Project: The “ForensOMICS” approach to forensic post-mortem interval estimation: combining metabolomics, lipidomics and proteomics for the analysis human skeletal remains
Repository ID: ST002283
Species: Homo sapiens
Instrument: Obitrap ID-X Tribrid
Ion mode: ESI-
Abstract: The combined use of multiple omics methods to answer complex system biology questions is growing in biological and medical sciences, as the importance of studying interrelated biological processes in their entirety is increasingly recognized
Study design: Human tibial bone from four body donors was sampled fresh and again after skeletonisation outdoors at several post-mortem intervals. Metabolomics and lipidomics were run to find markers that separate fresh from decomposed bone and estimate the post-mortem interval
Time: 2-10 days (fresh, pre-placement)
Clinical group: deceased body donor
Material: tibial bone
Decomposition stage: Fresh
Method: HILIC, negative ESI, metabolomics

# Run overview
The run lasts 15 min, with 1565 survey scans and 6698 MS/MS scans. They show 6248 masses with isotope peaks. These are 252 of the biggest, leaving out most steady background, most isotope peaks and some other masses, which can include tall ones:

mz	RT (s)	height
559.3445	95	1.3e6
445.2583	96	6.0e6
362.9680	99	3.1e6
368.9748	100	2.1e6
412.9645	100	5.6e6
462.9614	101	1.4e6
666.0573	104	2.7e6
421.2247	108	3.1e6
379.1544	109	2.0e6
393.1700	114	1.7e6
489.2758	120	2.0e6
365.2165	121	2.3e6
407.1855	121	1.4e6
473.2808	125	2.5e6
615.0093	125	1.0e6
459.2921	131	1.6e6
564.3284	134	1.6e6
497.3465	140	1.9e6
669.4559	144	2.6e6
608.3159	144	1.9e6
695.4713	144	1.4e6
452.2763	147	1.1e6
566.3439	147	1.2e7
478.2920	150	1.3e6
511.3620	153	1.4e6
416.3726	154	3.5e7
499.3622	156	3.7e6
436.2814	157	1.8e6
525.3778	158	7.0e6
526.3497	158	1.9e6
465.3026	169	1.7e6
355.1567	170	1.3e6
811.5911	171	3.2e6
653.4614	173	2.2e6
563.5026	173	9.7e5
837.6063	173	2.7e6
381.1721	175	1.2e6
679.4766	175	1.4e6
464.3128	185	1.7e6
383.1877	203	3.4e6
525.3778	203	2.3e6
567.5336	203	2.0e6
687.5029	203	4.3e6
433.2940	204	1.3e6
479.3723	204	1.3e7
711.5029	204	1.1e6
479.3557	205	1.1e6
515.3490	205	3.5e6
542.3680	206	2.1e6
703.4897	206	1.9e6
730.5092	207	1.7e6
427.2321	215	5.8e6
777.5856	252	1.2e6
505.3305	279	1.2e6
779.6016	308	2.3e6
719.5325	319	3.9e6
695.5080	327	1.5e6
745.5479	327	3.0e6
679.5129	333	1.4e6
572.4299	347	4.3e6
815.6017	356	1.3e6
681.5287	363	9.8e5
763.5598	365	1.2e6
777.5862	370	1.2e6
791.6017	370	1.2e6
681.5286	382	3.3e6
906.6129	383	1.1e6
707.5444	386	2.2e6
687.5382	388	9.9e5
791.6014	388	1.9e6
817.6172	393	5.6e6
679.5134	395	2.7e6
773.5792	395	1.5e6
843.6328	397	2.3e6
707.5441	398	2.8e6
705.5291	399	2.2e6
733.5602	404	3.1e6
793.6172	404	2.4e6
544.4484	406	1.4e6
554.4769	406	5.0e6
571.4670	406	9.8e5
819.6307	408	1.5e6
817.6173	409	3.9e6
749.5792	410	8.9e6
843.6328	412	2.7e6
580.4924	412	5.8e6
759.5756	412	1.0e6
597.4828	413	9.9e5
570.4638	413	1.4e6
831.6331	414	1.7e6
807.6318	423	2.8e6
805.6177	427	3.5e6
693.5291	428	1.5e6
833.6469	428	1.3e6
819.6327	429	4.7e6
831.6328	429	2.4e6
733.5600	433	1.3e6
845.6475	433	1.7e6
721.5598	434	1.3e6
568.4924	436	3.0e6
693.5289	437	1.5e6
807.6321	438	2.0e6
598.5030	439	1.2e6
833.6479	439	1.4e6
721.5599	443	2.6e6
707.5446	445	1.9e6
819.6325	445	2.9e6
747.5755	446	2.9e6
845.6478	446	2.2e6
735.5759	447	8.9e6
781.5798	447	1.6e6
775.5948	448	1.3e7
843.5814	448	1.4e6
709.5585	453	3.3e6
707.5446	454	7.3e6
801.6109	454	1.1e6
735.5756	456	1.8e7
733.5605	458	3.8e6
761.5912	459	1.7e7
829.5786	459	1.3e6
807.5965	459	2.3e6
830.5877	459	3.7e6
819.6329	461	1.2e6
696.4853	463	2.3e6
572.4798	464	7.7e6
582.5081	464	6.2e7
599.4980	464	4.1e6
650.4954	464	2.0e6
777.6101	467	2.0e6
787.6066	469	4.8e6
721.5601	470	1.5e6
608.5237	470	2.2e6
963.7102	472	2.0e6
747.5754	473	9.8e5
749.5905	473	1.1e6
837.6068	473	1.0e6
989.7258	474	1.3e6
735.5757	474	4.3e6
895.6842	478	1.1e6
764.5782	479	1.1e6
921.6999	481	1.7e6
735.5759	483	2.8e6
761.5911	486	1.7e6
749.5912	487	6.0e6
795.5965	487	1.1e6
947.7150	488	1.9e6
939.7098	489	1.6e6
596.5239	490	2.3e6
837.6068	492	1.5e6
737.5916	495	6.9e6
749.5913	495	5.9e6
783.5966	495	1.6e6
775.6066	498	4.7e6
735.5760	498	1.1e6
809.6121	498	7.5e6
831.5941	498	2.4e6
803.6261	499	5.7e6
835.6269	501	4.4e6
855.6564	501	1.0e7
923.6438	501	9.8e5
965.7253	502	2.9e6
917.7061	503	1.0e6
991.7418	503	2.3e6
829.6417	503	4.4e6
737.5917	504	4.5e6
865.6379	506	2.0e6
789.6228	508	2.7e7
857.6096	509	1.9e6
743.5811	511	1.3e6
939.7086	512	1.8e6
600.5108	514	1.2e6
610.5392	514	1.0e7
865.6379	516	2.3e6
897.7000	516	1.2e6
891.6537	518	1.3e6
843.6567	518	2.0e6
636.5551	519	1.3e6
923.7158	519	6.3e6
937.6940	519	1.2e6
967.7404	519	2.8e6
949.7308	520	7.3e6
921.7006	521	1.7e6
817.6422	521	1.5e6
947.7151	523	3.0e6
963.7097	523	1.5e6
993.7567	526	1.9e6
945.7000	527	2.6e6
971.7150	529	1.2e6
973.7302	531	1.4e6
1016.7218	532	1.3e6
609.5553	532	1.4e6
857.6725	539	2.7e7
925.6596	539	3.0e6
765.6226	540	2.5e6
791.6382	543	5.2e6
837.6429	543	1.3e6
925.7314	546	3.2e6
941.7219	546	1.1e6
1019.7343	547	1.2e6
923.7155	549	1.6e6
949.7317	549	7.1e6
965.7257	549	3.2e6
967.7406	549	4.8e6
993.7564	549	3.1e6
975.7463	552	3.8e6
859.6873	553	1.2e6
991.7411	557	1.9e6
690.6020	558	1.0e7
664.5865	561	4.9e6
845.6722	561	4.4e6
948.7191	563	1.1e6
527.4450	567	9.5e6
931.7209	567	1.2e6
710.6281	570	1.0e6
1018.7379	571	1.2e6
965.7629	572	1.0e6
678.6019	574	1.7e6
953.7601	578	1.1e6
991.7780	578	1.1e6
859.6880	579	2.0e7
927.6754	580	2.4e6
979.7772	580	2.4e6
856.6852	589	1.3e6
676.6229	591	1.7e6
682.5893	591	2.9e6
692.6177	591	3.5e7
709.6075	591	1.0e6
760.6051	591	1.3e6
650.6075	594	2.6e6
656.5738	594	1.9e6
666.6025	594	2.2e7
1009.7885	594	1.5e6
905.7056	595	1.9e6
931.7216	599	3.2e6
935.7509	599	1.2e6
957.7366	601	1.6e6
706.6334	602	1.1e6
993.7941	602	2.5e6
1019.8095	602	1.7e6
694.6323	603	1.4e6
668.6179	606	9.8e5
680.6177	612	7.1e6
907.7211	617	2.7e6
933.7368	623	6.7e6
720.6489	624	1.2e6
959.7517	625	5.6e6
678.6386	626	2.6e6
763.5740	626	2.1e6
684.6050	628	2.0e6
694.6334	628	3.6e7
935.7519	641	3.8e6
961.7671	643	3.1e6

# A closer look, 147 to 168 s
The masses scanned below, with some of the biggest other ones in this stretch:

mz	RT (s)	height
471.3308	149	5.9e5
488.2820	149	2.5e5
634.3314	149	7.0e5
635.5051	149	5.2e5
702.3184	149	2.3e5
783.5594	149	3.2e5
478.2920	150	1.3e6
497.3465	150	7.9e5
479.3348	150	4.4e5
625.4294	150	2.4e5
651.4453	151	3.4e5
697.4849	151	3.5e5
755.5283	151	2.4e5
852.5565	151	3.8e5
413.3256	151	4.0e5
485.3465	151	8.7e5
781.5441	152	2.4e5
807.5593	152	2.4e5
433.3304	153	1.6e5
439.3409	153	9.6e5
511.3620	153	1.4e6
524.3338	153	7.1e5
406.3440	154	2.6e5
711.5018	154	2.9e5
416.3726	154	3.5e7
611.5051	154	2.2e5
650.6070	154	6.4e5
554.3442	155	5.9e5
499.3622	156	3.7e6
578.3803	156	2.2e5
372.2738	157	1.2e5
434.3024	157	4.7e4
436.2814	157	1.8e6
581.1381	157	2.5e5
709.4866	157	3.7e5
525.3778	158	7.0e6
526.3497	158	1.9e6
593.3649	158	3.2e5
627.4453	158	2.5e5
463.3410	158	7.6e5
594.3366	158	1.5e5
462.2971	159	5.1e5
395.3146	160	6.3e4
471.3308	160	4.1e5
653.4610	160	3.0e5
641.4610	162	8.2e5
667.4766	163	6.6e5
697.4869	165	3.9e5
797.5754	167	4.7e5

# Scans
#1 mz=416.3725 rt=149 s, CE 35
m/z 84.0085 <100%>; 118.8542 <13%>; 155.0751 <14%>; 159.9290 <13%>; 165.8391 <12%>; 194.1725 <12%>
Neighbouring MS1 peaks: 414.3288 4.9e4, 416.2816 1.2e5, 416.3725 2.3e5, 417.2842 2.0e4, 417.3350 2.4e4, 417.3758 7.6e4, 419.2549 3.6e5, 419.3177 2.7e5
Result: Formula candidates: C24H50NO4-, score 0.32.

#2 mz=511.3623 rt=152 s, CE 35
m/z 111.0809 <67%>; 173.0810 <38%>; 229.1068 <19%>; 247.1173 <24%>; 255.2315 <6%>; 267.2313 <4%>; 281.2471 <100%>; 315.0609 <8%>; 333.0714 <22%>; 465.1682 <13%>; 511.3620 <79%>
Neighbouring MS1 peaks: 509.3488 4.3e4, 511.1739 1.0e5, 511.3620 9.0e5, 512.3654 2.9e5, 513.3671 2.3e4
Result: Ion formula probably C29H51O7-.
Assigned peaks:
511.3620 = precursor
281.2471 = C18H33O2-
267.2313 = C17H31O2-
255.2315 = C16H31O2-
247.1173 = C11H19O6-
229.1068 = C11H17O5-
173.0810 = C8H13O4-
111.0809 = C7H11O-

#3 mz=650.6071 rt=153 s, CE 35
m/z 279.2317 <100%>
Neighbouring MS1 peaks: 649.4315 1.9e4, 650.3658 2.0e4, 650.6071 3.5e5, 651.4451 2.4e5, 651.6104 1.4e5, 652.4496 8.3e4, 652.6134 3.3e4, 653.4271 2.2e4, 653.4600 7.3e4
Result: Ion formula probably C41H80NO4-. Estimated probability 0.52.
Assigned peaks:
279.2317 = C18H31O2-

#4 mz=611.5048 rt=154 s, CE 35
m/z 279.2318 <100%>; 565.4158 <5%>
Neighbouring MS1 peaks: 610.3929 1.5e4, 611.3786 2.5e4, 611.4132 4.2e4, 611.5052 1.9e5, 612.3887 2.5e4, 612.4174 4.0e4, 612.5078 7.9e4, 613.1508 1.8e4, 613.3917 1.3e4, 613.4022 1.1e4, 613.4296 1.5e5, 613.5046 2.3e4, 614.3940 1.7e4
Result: C40H67O4-; most likely C40H68O4 as [M-H]-. No structure assigned. A better scan would help confirm this. Estimated probability 0.86.
Ranked candidates for C40H68O4 [M-H]-:
CCCCCC=CCC=CCC=CC(CCCCCCCC(=O)O)OC(=O)CCCCCCCC=CCC=CCCCCC 24%
CCCCCC=CCC=CCCCCCCCC(=O)OCC=CCOC(=O)CCCCCCCC=CCC=CCCCCC 3%
CCC=CCC=CCC=CCC=CCCCCCCCCC(=O)OC(C=CCCCCCCCC)CCCCCCC(=O)O 3%
something else 70%
Assigned peaks:
279.2318 = C18H31O2-

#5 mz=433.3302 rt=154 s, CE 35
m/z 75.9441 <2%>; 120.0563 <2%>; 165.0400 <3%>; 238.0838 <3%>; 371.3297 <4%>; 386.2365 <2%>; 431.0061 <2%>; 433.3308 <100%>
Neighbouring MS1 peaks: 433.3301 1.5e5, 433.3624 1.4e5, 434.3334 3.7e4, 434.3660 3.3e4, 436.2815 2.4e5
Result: Ion formula C27H45O4-; adduct and structure open. A better scan would help confirm this.

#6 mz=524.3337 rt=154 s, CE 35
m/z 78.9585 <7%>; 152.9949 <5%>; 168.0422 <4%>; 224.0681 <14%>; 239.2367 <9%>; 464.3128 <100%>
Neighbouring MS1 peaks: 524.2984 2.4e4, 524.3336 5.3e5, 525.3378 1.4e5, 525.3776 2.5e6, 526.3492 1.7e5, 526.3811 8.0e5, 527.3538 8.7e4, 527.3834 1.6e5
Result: Ion formula C25H51NO8P-; adduct and structure open. Estimated probability 0.99. Likely class: Glycerophospholipids.
Assigned peaks:
464.3128 = C23H47NO6P- (loss of C2H4O2)
239.2367 = C16H31O-
224.0681 = C7H15NO5P-
168.0422 = C4H11NO4P-
152.9949 = C3H6O5P-
78.9585 = O3P-

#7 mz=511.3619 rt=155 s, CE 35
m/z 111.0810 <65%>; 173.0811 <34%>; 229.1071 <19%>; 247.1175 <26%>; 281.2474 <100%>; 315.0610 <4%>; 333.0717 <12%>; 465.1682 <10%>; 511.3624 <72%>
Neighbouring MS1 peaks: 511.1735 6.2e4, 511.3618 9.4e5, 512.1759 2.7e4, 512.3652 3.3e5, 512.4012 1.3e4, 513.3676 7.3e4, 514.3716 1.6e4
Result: Ion formula probably C29H51O7-.
Assigned peaks:
511.3624 = precursor
281.2474 = C18H33O2-
247.1175 = C11H19O6-
229.1071 = C11H17O5-
173.0811 = C8H13O4-
111.0810 = C7H11O-

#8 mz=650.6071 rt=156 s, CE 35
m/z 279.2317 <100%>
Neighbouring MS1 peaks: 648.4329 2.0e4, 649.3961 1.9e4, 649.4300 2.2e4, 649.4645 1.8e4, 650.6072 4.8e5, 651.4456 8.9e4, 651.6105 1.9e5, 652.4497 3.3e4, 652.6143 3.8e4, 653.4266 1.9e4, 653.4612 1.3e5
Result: Formula only (level 4): ion C41H80NO4-; adduct uncertain.
Assigned peaks:
279.2317 = C18H31O2-

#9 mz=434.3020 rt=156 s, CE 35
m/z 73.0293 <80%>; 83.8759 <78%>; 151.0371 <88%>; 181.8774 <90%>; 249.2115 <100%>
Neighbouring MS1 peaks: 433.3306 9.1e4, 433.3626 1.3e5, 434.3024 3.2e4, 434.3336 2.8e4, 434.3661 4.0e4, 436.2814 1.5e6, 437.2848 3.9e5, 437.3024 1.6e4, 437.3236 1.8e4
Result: Ion formula probably C22H45NO5P-. This ion alone may not settle the call. The spectrum may be mixed.

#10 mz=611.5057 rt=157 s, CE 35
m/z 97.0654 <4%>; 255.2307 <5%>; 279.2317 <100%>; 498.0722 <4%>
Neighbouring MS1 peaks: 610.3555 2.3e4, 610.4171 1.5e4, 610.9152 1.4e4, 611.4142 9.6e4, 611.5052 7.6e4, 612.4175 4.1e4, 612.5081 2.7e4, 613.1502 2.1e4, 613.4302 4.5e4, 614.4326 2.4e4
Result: Formula candidates: C37H71O4S-, score 0.55. The first would be C37H72O4S as [M-H]-. Assuming C37H71O4S-: fragments: 279.2317 C18H31O2-, 255.2307 C16H31O2-, 97.0654 C6H9O-. The spectrum may be mixed.

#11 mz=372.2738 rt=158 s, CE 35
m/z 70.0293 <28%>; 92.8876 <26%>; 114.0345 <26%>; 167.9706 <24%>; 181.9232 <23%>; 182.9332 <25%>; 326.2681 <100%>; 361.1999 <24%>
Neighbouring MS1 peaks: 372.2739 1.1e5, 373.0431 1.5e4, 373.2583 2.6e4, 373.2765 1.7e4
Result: Ion formula probably C20H38NO5-. Estimated probability 0.72.
Assigned peaks:
326.2681 = C19H36NO3- (loss of CH2O2)
70.0293 = C3H4NO-

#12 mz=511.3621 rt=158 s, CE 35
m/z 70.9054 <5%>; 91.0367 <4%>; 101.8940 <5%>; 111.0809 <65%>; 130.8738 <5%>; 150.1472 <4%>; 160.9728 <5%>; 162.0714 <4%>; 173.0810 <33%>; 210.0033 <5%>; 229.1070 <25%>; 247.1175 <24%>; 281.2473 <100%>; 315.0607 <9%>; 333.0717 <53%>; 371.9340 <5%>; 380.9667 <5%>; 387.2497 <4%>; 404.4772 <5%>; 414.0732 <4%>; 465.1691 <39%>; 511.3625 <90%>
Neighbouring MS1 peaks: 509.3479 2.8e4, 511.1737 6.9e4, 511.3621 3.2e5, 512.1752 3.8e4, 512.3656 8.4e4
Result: Ion formula probably C29H51O7-.
Assigned peaks:
511.3625 = precursor
281.2473 = C18H33O2-
247.1175 = C11H19O6-
229.1070 = C11H17O5-
173.0810 = C8H13O4-
160.9728 = C4HO7-
111.0809 = C7H11O-

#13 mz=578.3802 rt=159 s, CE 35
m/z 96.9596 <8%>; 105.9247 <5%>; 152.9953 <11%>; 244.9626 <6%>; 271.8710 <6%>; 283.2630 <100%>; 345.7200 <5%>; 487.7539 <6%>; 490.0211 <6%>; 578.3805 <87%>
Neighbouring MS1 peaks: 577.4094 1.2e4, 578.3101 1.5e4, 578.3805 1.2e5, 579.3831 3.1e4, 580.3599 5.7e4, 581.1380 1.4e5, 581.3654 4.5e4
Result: Tentatively the lipid PE 24:0 (C29H58NO8P, [M-H]-). Estimated probability 0.52.
Assigned peaks:
578.3805 = precursor
283.2630 = C18H35O2-
152.9953 = C3H6O5P-

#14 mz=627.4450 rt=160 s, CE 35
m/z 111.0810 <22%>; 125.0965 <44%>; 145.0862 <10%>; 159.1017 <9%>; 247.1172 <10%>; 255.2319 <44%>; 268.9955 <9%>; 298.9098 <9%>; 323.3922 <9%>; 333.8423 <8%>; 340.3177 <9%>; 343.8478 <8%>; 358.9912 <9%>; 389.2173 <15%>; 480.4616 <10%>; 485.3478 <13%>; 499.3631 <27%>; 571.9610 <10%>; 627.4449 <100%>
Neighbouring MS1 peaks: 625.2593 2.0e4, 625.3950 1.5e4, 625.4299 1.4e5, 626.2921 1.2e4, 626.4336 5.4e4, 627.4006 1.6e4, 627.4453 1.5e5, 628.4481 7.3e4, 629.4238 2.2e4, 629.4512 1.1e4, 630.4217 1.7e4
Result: Ion formula probably C35H63O9-.
Assigned peaks:
627.4449 = precursor
255.2319 = C16H31O2-
247.1172 = C11H19O6-
159.1017 = C8H15O3-
145.0862 = C7H13O3-
125.0965 = C8H13O-
111.0810 = C7H11O-

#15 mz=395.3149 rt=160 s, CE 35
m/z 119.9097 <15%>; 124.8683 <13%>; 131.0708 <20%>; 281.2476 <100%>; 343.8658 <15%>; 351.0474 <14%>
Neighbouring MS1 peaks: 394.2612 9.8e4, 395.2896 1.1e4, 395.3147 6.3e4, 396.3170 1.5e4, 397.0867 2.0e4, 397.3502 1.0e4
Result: Ion formula C24H43O4-; adduct and structure open. Estimated probability 0.92.
Assigned peaks:
281.2476 = C18H33O2- (loss of C6H10O2)
131.0708 = C6H11O3-

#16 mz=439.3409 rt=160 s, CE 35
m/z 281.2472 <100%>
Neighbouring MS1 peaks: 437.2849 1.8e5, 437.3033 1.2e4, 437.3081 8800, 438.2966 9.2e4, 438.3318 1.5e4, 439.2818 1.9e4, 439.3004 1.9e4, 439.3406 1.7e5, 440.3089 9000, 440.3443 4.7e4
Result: Ion formula probably C26H47O5-. Estimated probability 0.79.
Assigned peaks:
281.2472 = C18H33O2- (loss of C8H14O3)

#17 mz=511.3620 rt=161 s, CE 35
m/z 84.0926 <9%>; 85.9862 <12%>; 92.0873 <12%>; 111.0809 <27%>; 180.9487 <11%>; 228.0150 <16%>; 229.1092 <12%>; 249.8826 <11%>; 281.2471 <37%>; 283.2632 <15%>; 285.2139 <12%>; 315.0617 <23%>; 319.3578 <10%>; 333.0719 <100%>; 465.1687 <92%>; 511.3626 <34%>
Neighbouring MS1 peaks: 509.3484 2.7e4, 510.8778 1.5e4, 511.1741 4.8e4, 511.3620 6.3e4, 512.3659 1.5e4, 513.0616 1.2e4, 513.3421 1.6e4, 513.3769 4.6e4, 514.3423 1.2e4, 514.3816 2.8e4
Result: Ion formula probably C29H51O7-. Much of the strong signal is not assigned to this ion. The spectrum may be mixed.

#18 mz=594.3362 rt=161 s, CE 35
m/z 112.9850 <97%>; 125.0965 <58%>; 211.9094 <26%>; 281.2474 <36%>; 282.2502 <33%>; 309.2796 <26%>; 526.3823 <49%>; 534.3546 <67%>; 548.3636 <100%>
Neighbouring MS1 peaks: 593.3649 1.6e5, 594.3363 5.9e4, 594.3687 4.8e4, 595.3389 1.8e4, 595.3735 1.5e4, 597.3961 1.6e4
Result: Ion formula probably C26H54NNaO10P-. This ion alone may not settle the call.

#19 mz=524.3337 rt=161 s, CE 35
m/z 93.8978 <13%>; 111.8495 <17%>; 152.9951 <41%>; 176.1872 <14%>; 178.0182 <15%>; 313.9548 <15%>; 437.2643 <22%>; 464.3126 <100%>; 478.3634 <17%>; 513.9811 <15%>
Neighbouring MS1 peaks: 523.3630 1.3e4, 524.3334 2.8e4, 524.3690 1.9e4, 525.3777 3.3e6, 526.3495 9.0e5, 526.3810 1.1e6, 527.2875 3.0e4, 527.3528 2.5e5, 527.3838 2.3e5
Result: Ion formula probably C25H51NO8P-. A better scan would help confirm this. Estimated probability 0.70.
Assigned peaks:
464.3126 = C23H47NO6P- (loss of C2H4O2)
437.2643 = C21H42O7P- (loss of C4H9NO)
152.9951 = C3H6O5P-

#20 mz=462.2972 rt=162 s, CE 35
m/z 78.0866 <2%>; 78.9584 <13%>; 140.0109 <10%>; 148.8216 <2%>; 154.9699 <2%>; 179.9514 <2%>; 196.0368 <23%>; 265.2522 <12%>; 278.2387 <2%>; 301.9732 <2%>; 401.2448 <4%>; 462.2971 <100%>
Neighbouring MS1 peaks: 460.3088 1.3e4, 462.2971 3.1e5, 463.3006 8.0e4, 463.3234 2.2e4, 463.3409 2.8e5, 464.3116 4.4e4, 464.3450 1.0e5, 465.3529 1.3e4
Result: Ion formula C23H45NO6P-; adduct and structure open. Estimated probability 0.99.
Assigned peaks:
462.2971 = precursor
401.2448 = C21H38O5P- (loss of C2H7NO)
265.2522 = C18H33O- (loss of C5H12NO5P)
196.0368 = C5H11NO5P-
140.0109 = C2H7NO4P-
78.9584 = O3P-

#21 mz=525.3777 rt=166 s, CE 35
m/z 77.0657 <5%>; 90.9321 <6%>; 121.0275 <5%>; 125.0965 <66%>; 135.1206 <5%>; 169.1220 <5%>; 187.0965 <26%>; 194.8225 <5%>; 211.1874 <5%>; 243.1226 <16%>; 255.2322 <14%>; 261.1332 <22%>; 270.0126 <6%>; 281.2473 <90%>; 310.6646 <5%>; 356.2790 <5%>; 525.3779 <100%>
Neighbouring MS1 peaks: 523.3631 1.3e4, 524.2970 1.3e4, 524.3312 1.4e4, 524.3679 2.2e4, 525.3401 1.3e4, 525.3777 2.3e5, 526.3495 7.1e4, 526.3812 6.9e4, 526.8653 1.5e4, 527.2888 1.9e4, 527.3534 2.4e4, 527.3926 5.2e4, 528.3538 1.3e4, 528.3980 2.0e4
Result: Ion formula C30H53O7-; adduct and structure open. Estimated probability 1.00.
Assigned peaks:
525.3779 = precursor
281.2473 = C18H33O2-
261.1332 = C12H21O6-
255.2322 = C16H31O2-
243.1226 = C12H19O5-
187.0965 = C9H15O4-
169.1220 = C10H17O2-
125.0965 = C8H13O-

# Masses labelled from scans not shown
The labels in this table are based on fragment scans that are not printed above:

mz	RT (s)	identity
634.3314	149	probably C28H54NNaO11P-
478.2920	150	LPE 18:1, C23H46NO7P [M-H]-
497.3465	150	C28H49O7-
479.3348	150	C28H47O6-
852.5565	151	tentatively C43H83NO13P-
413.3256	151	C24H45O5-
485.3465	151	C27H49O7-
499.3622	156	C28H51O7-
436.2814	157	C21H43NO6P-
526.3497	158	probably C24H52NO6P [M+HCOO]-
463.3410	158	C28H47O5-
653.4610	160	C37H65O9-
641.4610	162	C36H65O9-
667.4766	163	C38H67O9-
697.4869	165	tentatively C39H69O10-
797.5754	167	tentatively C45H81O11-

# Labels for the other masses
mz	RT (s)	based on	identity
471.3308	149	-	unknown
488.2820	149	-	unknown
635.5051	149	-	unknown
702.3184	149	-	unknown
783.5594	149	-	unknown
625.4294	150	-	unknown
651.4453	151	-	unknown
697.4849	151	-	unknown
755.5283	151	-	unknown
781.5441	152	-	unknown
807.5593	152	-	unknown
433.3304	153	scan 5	probably C27H45O4-
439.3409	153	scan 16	tentatively C26H47O5-
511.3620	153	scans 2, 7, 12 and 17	tentatively C29H51O7-
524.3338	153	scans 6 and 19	C25H51NO8P-
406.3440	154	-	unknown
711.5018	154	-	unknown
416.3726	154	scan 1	unknown
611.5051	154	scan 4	probably C40H68O4 [M-H]-
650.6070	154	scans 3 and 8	tentatively C41H80NO4-
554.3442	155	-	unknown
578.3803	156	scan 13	tentatively PE 24:0, C29H58NO8P [M-H]-
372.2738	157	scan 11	tentatively C20H38NO5-
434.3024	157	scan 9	tentatively C22H45NO5P- (the spectrum may be mixed)
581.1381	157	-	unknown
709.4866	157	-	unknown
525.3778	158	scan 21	C30H53O7-
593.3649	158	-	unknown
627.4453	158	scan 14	tentatively C35H63O9-
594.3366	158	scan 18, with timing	probably [M+HCOO+HCOONa]- of the molecule that gives 526.3497 (C24H52NO6P)
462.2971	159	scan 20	C23H45NO6P-
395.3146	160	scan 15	C24H43O4-
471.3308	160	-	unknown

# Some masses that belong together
- At 158 s, 2 masses probably come from one molecule, C24H52NO6P: 526.3497 [M+HCOO]- and 594.3366 [M+HCOO+HCOONa]-.